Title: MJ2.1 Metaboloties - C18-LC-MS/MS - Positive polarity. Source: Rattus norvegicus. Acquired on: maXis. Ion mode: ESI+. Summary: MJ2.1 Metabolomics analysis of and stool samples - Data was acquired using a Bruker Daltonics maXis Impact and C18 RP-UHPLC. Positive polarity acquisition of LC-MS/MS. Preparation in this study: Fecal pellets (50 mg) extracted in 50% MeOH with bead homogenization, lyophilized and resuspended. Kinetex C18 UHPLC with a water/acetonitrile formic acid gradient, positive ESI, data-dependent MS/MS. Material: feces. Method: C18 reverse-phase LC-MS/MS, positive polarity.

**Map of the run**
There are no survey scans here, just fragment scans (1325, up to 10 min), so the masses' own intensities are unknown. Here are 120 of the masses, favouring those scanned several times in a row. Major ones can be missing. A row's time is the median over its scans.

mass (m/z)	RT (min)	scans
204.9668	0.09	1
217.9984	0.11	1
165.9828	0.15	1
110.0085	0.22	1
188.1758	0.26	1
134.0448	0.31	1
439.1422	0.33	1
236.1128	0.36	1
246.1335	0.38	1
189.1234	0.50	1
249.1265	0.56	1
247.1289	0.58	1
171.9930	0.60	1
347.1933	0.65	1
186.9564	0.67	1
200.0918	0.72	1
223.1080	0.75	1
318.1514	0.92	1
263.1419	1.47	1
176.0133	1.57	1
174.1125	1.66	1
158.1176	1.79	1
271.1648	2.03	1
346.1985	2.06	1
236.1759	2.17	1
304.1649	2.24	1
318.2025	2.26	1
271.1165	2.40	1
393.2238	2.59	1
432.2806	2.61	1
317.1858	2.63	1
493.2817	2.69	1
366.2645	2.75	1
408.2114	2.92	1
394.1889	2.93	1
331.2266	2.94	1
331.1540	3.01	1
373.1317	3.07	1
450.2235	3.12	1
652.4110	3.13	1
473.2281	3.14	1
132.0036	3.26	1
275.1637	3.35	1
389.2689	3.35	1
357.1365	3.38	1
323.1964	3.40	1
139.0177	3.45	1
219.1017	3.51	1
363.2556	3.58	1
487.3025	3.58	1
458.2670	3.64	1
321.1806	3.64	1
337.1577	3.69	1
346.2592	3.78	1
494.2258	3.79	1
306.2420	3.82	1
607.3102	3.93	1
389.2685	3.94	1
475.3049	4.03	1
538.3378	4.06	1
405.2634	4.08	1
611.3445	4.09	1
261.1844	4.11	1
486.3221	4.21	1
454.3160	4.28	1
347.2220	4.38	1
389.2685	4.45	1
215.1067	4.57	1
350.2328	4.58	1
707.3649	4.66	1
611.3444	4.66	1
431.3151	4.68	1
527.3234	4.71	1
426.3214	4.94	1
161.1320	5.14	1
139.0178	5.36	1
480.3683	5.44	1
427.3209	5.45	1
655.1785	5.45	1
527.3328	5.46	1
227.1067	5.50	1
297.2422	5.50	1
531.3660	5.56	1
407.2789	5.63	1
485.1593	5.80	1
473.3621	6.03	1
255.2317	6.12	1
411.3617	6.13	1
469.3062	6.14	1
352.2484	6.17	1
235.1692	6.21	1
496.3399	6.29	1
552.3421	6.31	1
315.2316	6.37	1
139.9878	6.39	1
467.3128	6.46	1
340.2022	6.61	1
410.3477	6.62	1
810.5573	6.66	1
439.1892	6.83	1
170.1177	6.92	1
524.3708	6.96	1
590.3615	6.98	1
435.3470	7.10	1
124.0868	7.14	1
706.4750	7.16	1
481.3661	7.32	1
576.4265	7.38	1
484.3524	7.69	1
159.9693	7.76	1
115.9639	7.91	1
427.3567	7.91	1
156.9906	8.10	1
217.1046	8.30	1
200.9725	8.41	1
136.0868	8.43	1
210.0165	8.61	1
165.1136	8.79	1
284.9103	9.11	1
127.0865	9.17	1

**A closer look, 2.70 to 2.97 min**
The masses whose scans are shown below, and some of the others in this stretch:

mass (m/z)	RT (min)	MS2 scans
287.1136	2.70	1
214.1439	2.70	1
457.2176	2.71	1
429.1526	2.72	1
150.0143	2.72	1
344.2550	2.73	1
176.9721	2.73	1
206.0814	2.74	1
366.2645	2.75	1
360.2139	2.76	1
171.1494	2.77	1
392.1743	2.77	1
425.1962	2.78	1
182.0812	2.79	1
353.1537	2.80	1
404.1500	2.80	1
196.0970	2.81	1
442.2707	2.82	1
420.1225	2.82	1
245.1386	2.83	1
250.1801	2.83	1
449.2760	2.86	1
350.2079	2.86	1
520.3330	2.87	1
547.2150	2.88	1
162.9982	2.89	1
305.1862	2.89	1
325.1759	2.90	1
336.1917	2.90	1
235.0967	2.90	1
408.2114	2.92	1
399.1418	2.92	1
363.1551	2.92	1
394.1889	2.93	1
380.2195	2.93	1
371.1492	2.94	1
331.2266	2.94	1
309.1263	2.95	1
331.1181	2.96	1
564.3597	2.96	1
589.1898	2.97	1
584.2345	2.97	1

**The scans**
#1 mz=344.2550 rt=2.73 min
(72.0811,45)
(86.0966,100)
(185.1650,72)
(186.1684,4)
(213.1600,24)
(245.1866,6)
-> Ion C17H34N3O4+, likely [M+H]+ of C17H33N3O4; structure open.
Ranked candidates for C17H33N3O4 [M+H]+: Val-Ile-Ile, CCC(C)C(NC(=O)C(NC(=O)C(N)C(C)C)C(C)CC)C(=O)O (0.06); Val-Ile-Leu, CCC(C)C(NC(=O)C(N)C(C)C)C(=O)NC(CC(C)C)C(=O)O (0.04); Val-Leu-Ile, CCC(C)C(NC(=O)C(CC(C)C)NC(=O)C(N)C(C)C)C(=O)O (0.03); other (0.87)
Fragment ions: 72.0811: C4H10N+; 86.0966: C5H12N+; 185.1650: C10H21N2O+ (loss of C7H13NO3); 213.1600: C11H21N2O2+ (loss of C6H13NO2); 245.1866: C12H25N2O3+ (loss of C5H9NO)

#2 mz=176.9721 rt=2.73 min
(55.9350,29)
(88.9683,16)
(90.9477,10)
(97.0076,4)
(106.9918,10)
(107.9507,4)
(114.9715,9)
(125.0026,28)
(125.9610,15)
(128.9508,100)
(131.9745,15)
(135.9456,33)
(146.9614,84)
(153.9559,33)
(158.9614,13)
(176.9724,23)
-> Likely inorganic or metal-containing ion.

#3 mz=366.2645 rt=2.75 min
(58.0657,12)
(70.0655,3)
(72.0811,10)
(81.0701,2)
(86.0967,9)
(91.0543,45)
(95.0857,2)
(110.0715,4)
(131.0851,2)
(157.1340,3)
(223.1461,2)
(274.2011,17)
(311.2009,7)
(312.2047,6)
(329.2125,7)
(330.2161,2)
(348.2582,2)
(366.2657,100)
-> Tentative composition C21H36NO4+.
Fragment ions: 58.0657: C3H8N+; 70.0655: C4H8N+; 72.0811: C4H10N+; 81.0701: C6H9+; 86.0967: C5H12N+; 91.0543: C7H7+; 95.0857: C7H11+; 131.0851: C10H11+; 274.2011: C14H28NO4+ (loss of C7H8); 366.2657: precursor

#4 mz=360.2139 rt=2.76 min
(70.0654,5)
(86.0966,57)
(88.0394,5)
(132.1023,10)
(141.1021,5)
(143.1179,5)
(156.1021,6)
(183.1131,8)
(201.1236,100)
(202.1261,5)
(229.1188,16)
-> Ion C16H30N3O6+, likely [M+H]+ of C16H29N3O6; structure open.
Ranked candidates for C16H29N3O6 [M+H]+: Asp-Ile-Ile, CCC(C)C(NC(=O)C(NC(=O)C(N)CC(=O)O)C(C)CC)C(=O)O (0.11); Asp-Leu-Ile, CCC(C)C(NC(=O)C(CC(C)C)NC(=O)C(N)CC(=O)O)C(=O)O (0.08); Asp-Leu-Leu, CC(C)CC(NC(=O)C(CC(C)C)NC(=O)C(N)CC(=O)O)C(=O)O (0.07); Asp-Ile-Leu, CCC(C)C(NC(=O)C(N)CC(=O)O)C(=O)NC(CC(C)C)C(=O)O (0.07); other (0.67)
Fragment ions: 70.0654: C4H8N+; 86.0966: C5H12N+; 88.0394: C3H6NO2+; 132.1023: C6H14NO2+; 141.1021: C7H13N2O+; 143.1179: C7H15N2O+; 156.1021: C8H14NO2+; 183.1131: C9H15N2O2+ (loss of C7H15NO4); 201.1236: C9H17N2O3+ (loss of C7H13NO3); 229.1188: C10H17N2O4+ (loss of C6H13NO2)

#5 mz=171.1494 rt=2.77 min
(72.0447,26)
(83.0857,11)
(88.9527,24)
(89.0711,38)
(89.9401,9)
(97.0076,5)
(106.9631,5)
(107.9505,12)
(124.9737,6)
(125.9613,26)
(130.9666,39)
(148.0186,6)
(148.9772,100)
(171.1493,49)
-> Tentative composition C9H19N2O+. Much of the strong signal is not assigned to this ion.

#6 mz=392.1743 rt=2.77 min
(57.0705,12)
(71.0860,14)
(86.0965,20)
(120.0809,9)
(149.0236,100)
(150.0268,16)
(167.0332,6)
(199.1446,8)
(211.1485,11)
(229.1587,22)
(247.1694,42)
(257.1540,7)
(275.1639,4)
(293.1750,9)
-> By mass alone: 120.0809 C8H10N+, 86.0965 C5H12N+, 71.0860 C5H11+, 57.0705 C4H9+. Often a marker: 86.0965 (leucine or isoleucine immonium); isomers are possible.

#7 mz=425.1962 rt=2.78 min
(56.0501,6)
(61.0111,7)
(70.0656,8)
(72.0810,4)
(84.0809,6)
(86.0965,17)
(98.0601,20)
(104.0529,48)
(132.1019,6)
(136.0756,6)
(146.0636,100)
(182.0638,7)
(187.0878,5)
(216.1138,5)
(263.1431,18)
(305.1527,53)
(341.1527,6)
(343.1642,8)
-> Precursor loses C6H10O5 to 263.1431. By mass alone: 136.0756 C8H10NO+, 132.1019 C6H14NO2+, 98.0601 C5H8NO+, 86.0965 C5H12N+, 84.0809 C5H10N+, 70.0656 C4H8N+, 56.0501 C3H6N+. Often a marker: 86.0965 (leucine or isoleucine immonium); isomers are possible.

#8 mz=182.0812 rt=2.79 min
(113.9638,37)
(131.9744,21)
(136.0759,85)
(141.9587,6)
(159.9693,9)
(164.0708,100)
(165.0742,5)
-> Ion C9H12NO3+, likely [M+H]+ of C9H11NO3; structure open.
Fragment ions: 136.0759: C8H10NO+ (loss of CH2O2); 164.0708: C9H10NO2+ (loss of H2O)

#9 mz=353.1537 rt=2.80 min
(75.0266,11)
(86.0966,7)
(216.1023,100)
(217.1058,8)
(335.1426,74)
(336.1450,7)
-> Formula candidates: C17H25N2O4S+ 0.34. Precursor loses H2O to 335.1426. By mass alone: 86.0966 C5H12N+.

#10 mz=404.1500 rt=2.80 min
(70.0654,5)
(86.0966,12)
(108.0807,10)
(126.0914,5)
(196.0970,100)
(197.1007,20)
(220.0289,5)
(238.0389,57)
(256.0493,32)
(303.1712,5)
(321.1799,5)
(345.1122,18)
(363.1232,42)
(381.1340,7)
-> By mass alone: 108.0807 C7H10N+, 86.0966 C5H12N+, 70.0654 C4H8N+.

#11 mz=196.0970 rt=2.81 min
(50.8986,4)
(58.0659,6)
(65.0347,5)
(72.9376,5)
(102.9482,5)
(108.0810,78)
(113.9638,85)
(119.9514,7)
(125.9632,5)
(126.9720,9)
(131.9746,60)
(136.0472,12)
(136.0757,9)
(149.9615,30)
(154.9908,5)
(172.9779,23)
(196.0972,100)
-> Ion formula C10H14NO3+; adduct and structure open. This scan alone may not settle the call.

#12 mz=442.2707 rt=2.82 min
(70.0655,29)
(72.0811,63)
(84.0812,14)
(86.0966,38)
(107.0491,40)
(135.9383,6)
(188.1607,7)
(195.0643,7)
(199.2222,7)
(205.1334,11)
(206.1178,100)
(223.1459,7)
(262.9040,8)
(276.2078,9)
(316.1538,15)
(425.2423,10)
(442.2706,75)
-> Ion C25H36N3O4+, likely [M+H]+ of C25H35N3O4; structure open.
Ranked candidates for C25H35N3O4 [M+H]+: NCCCCN(CCCNC(=O)CCc1ccc(O)cc1)C(=O)CCc1ccc(O)cc1 (in silico) (0.17); O=C(CCc1ccc(O)cc1)NCCCCNCCCNC(=O)CCc1ccc(O)cc1 (in silico) (0.03); other (0.80)
Fragment ions: 70.0655: C4H8N+; 72.0811: C4H10N+; 84.0812: C5H10N+; 86.0966: C5H12N+; 107.0491: C7H7O+; 205.1334: C12H17N2O+; 206.1178: C12H16NO2+; 276.2078: C16H26N3O+ (loss of C9H10O3); 316.1538: C18H22NO4+ (loss of C7H14N2); 425.2423: C25H33N2O4+ (loss of NH3); 442.2706: precursor

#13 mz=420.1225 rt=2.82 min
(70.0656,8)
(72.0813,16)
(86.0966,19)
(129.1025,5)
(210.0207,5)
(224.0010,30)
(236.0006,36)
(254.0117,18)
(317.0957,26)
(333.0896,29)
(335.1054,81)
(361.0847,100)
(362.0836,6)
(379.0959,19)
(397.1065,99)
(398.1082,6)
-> By mass alone: 86.0966 C5H12N+, 72.0813 C4H10N+, 70.0656 C4H8N+. Often a marker: 86.0966 (leucine or isoleucine immonium); isomers are possible.

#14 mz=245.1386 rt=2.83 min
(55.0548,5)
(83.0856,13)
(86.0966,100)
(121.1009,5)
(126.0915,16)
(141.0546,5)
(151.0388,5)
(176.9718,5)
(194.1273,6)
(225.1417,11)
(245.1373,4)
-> Precursor loses C6H10O5 to 83.0856. By mass alone: 141.0546 C7H9O3+, 126.0915 C7H12NO+, 121.1009 C9H13+, 86.0966 C5H12N+, 83.0856 C6H11+. Often a marker: 86.0966 (leucine or isoleucine immonium); isomers are possible.

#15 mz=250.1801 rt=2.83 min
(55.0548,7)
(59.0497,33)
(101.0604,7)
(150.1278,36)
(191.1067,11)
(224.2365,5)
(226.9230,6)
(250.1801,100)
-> Ion formula C15H24NO2+; adduct and structure open.
Fragment ions: 55.0548: C4H7+ (loss of C11H17NO2); 59.0497: C3H7O+ (loss of C12H17NO); 101.0604: C5H9O2+ (loss of C10H15N); 150.1278: C10H16N+ (loss of C5H8O2); 191.1067: C12H15O2+ (loss of C3H9N); 250.1801: precursor

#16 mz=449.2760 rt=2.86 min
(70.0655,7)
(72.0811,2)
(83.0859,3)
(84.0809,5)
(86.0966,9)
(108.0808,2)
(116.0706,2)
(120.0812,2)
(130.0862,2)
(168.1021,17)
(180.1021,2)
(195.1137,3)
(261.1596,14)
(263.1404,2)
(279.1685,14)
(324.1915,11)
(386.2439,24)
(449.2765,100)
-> Tentative composition C23H37N4O5+. This scan alone may not settle the call.
Fragment ions: 70.0655: C4H8N+; 72.0811: C4H10N+; 83.0859: C6H11+; 84.0809: C5H10N+; 86.0966: C5H12N+; 108.0808: C7H10N+; 116.0706: C5H10NO2+; 120.0812: C8H10N+; 130.0862: C6H12NO2+; 168.1021: C9H14NO2+; 180.1021: C10H14NO2+; 195.1137: C10H15N2O2+; 261.1596: C15H21N2O2+ (loss of C8H16N2O3); 263.1404: C14H19N2O3+ (loss of C9H18N2O2); 324.1915: C16H26N3O4+ (loss of C7H11NO); 386.2439: C22H32N3O3+ (loss of CH5NO2); 449.2765: precursor

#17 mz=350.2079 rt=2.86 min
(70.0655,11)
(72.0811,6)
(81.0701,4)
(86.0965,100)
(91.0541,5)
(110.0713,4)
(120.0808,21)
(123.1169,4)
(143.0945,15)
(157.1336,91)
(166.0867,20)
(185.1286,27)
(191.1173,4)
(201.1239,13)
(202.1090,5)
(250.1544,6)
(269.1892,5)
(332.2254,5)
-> Tentatively Ile-Ala-Phe, CCC(C)C(N)C(=O)NC(C)C(=O)NC(Cc1ccccc1)C(=O)O or a related isomer (C18H27N3O4, [M+H]+). Likely class: Polypeptides.
Fragment ions: 70.0655: C4H8N+; 72.0811: C4H10N+; 81.0701: C6H9+; 86.0965: C5H12N+; 91.0541: C7H7+; 110.0713: C5H8N3+; 120.0808: C8H10N+; 123.1169: C9H15+; 157.1336: C8H17N2O+ (loss of C10H11NO3); 166.0867: C9H12NO2+ (loss of C9H16N2O2); 185.1286: C9H17N2O2+ (loss of C9H11NO2); 191.1173: C11H15N2O+ (loss of C7H13NO3); 201.1239: C9H17N2O3+ (loss of C9H11NO); 250.1544: C13H20N3O2+ (loss of C5H8O2)

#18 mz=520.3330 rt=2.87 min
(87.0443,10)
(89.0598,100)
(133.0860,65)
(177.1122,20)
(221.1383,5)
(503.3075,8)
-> [M+NH4]+, C22H46O12, OCCOCCOCCOCCOCCOCCOCCOCCOCCOCCOCCO, undecaethylene glycol [level 2].
Fragment ions: 87.0443: C4H7O2+; 89.0598: C4H9O2+ from *CCOCCO; 133.0860: C6H13O3+ from *CCOCCOCCO; 177.1122: C8H17O4+ from *CCOCCOCCOCCO; 221.1383: C10H21O5+ from *CCOCCOCCOCCOCCO; 503.3075: C22H47O12+ (loss of NH3)

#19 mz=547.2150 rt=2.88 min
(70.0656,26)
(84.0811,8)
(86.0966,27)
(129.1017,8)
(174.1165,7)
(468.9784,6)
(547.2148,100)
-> By mass alone: 86.0966 C5H12N+, 84.0811 C5H10N+, 70.0656 C4H8N+. Often a marker: 86.0966 (leucine or isoleucine immonium), 84.0811 (lysine or pipecolate immonium), 70.0656 (proline immonium); isomers are possible.

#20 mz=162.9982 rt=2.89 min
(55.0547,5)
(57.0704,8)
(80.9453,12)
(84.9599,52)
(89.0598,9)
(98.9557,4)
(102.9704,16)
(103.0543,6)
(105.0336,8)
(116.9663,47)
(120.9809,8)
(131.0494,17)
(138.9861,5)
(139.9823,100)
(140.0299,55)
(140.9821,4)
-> Likely inorganic or metal-containing ion. This scan alone may not settle the call.

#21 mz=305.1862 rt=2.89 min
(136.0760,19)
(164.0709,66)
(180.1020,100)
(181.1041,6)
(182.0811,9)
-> Ion C17H25N2O3+; neutral C17H24N2O3, RDBE 7; structure open.
Fragment ions: 136.0760: C8H10NO+ (loss of C9H15NO2); 164.0709: C9H10NO2+ (loss of C8H15NO); 180.1020: C10H14NO2+ (loss of C7H11NO); 182.0811: C9H12NO3+ (loss of C8H13N)

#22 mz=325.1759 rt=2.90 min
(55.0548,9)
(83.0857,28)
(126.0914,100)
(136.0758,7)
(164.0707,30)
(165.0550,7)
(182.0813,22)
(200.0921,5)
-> Tentative composition C16H25N2O5+.
Fragment ions: 55.0548: C4H7+; 83.0857: C6H11+; 126.0914: C7H12NO+ (loss of C9H13NO4); 136.0758: C8H10NO+ (loss of C8H15NO4); 164.0707: C9H10NO2+ (loss of C7H15NO3); 165.0550: C9H9O3+ (loss of C7H16N2O2); 182.0813: C9H12NO3+ (loss of C7H13NO2); 200.0921: C9H14NO4+ (loss of C7H11NO)

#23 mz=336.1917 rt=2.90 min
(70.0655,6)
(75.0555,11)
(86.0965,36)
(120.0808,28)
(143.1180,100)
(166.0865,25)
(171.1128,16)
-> Ion C17H26N3O4+, likely [M+H]+ of C17H25N3O4; structure open.
Ranked candidates for C17H25N3O4 [M+H]+: Gly-Leu-Phe, CC(C)CC(NC(=O)CN)C(=O)NC(Cc1ccccc1)C(=O)O (0.20); Leu-Gly-Phe, CC(C)CC(N)C(=O)NCC(=O)NC(Cc1ccccc1)C(=O)O (0.05); Val-Ala-Phe, CC(NC(=O)C(N)C(C)C)C(=O)NC(Cc1ccccc1)C(=O)O (0.04); other (0.71)
Fragment ions: 70.0655: C4H8N+; 75.0555: C2H7N2O+; 86.0965: C5H12N+; 120.0808: C8H10N+; 143.1180: C7H15N2O+ (loss of C10H11NO3); 166.0865: C9H12NO2+ (loss of C8H14N2O2); 171.1128: C8H15N2O2+ (loss of C9H11NO2)

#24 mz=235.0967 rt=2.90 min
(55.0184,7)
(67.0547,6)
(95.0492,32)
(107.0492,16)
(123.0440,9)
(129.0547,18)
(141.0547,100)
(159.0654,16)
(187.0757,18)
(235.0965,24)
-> Ion formula C13H15O4+; adduct and structure open.
Fragment ions: 55.0184: C3H3O+ (loss of C10H12O3); 67.0547: C5H7+ (loss of C8H8O4); 95.0492: C6H7O+ (loss of C7H8O3); 107.0492: C7H7O+ (loss of C6H8O3); 123.0440: C7H7O2+ (loss of C6H8O2); 129.0547: C6H9O3+ (loss of C7H6O); 141.0547: C7H9O3+ (loss of C6H6O); 159.0654: C7H11O4+ (loss of C6H4); 187.0757: C12H11O2+ (loss of CH4O2); 235.0965: precursor

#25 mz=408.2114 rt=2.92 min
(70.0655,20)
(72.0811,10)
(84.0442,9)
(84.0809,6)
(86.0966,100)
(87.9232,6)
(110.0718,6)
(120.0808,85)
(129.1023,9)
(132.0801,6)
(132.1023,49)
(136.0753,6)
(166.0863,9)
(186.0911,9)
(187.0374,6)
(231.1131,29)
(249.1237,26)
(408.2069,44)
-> Ion C20H30N3O6+, likely [M+H]+ of C20H29N3O6; structure open.
Ranked candidates for C20H29N3O6 [M+H]+: Glu-Phe-Ile, CCC(C)C(NC(=O)C(Cc1ccccc1)NC(=O)C(N)CCC(=O)O)C(=O)O (0.10); Glu-Ile-Phe, CCC(C)C(NC(=O)C(N)CCC(=O)O)C(=O)NC(Cc1ccccc1)C(=O)O (0.07); other (0.83)
Fragment ions: 70.0655: C4H8N+; 72.0811: C4H10N+; 84.0442: C4H6NO+; 84.0809: C5H10N+; 86.0966: C5H12N+; 110.0718: C5H8N3+; 120.0808: C8H10N+; 129.1023: C6H13N2O+; 132.0801: C9H10N+; 132.1023: C6H14NO2+; 136.0753: C8H10NO+; 166.0863: C9H12NO2+; 186.0911: C12H12NO+; 231.1131: C13H15N2O2+ (loss of C7H15NO4); 249.1237: C13H17N2O3+ (loss of C7H13NO3)

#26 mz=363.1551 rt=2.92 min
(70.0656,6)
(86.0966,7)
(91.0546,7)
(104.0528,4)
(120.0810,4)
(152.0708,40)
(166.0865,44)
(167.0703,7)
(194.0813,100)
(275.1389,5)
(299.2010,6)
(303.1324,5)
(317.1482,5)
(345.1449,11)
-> Tentative composition C18H23N2O6+.
Fragment ions: 70.0656: C4H8N+; 86.0966: C5H12N+; 91.0546: C7H7+; 120.0810: C8H10N+; 152.0708: C8H10NO2+; 166.0865: C9H12NO2+ (loss of C9H11NO4); 167.0703: C9H11O3+ (loss of C9H12N2O3); 194.0813: C10H12NO3+ (loss of C8H11NO3); 275.1389: C15H19N2O3+ (loss of C3H4O3); 345.1449: C18H21N2O5+ (loss of H2O)

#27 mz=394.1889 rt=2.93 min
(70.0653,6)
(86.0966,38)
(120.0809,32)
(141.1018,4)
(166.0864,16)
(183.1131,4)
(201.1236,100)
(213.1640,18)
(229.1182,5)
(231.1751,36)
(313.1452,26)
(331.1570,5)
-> By mass alone: 120.0809 C8H10N+, 86.0966 C5H12N+, 70.0653 C4H8N+. Often a marker: 120.0809 (phenylalanine immonium), 86.0966 (leucine or isoleucine immonium); isomers are possible.

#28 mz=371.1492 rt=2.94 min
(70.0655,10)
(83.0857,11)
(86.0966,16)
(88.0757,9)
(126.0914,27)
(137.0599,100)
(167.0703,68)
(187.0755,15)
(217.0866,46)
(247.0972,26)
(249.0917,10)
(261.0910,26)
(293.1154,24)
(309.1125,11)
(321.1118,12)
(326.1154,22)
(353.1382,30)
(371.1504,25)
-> Precursor loses H2O to 353.1382. By mass alone: 126.0914 C7H12NO+, 88.0757 C4H10NO+, 86.0966 C5H12N+, 83.0857 C6H11+, 70.0655 C4H8N+. Often a marker: 86.0966 (leucine or isoleucine immonium); isomers are possible.

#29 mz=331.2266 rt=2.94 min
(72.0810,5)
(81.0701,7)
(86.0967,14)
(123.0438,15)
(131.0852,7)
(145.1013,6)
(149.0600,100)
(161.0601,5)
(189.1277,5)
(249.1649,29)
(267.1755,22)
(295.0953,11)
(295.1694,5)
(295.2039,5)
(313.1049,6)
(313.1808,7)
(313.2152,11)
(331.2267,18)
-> Precursor ion composition C21H31O3+; no structure assigned.
Fragment ions: 81.0701: C6H9+; 123.0438: C7H7O2+; 131.0852: C10H11+; 145.1013: C11H13+ (loss of C10H18O3); 149.0600: C9H9O2+ (loss of C12H22O); 161.0601: C10H9O2+ (loss of C11H22O); 189.1277: C13H17O+ (loss of C8H14O2); 249.1649: C19H21+; 267.1755: C19H23O+; 313.2152: C21H29O2+ (loss of H2O); 331.2267: precursor

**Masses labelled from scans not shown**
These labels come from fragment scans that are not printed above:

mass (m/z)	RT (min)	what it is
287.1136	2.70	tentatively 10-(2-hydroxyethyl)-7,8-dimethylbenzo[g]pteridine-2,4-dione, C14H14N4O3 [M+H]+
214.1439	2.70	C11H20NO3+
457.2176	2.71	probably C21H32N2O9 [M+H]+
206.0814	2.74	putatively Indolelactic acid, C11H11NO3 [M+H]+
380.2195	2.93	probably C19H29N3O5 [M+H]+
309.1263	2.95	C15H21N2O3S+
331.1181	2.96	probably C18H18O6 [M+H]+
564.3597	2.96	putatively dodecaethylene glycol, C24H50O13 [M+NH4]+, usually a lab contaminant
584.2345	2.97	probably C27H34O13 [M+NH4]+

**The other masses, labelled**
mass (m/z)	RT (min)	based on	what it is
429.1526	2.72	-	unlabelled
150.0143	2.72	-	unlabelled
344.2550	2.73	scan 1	probably C17H33N3O4 [M+H]+
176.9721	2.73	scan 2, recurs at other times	probably an inorganic or metal-containing ion (perhaps background, or a peak's tail)
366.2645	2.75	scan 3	tentatively C21H36NO4+
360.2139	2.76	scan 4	probably C16H29N3O6 [M+H]+
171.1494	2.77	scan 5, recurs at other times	tentatively C9H19N2O+ (the spectrum may be mixed) (perhaps background, or a peak's tail)
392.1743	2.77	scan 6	unlabelled
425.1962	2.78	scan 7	unlabelled
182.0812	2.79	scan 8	probably C9H11NO3 [M+H]+
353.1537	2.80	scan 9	unlabelled
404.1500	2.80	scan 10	unlabelled
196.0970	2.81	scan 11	probably C10H14NO3+
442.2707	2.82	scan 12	probably C25H35N3O4 [M+H]+
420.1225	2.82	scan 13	unlabelled
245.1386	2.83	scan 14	unlabelled
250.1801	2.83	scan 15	C15H24NO2+
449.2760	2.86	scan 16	tentatively C23H37N4O5+
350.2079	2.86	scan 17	tentatively Ile-Ala-Phe or an isomer, C18H27N3O4 [M+H]+
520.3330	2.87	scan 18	putatively undecaethylene glycol, C22H46O12 [M+NH4]+, usually a lab contaminant
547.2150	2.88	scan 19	unlabelled
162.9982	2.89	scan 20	probably an inorganic or metal-containing ion
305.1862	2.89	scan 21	C17H25N2O3+
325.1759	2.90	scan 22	tentatively C16H25N2O5+
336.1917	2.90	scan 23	probably C17H25N3O4 [M+H]+
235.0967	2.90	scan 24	C13H15O4+
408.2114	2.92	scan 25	probably C20H29N3O6 [M+H]+
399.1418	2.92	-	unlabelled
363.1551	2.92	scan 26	tentatively C18H23N2O6+
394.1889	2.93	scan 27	unlabelled
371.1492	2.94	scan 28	unlabelled
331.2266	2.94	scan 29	C21H31O3+
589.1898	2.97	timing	probably [M+Na]+ of the molecule that gives 584.2345 (C27H34O13)

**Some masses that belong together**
- At 2.97 min, 2 masses probably come from one molecule, C27H34O13: 584.2345 [M+NH4]+ and 589.1898 [M+Na]+.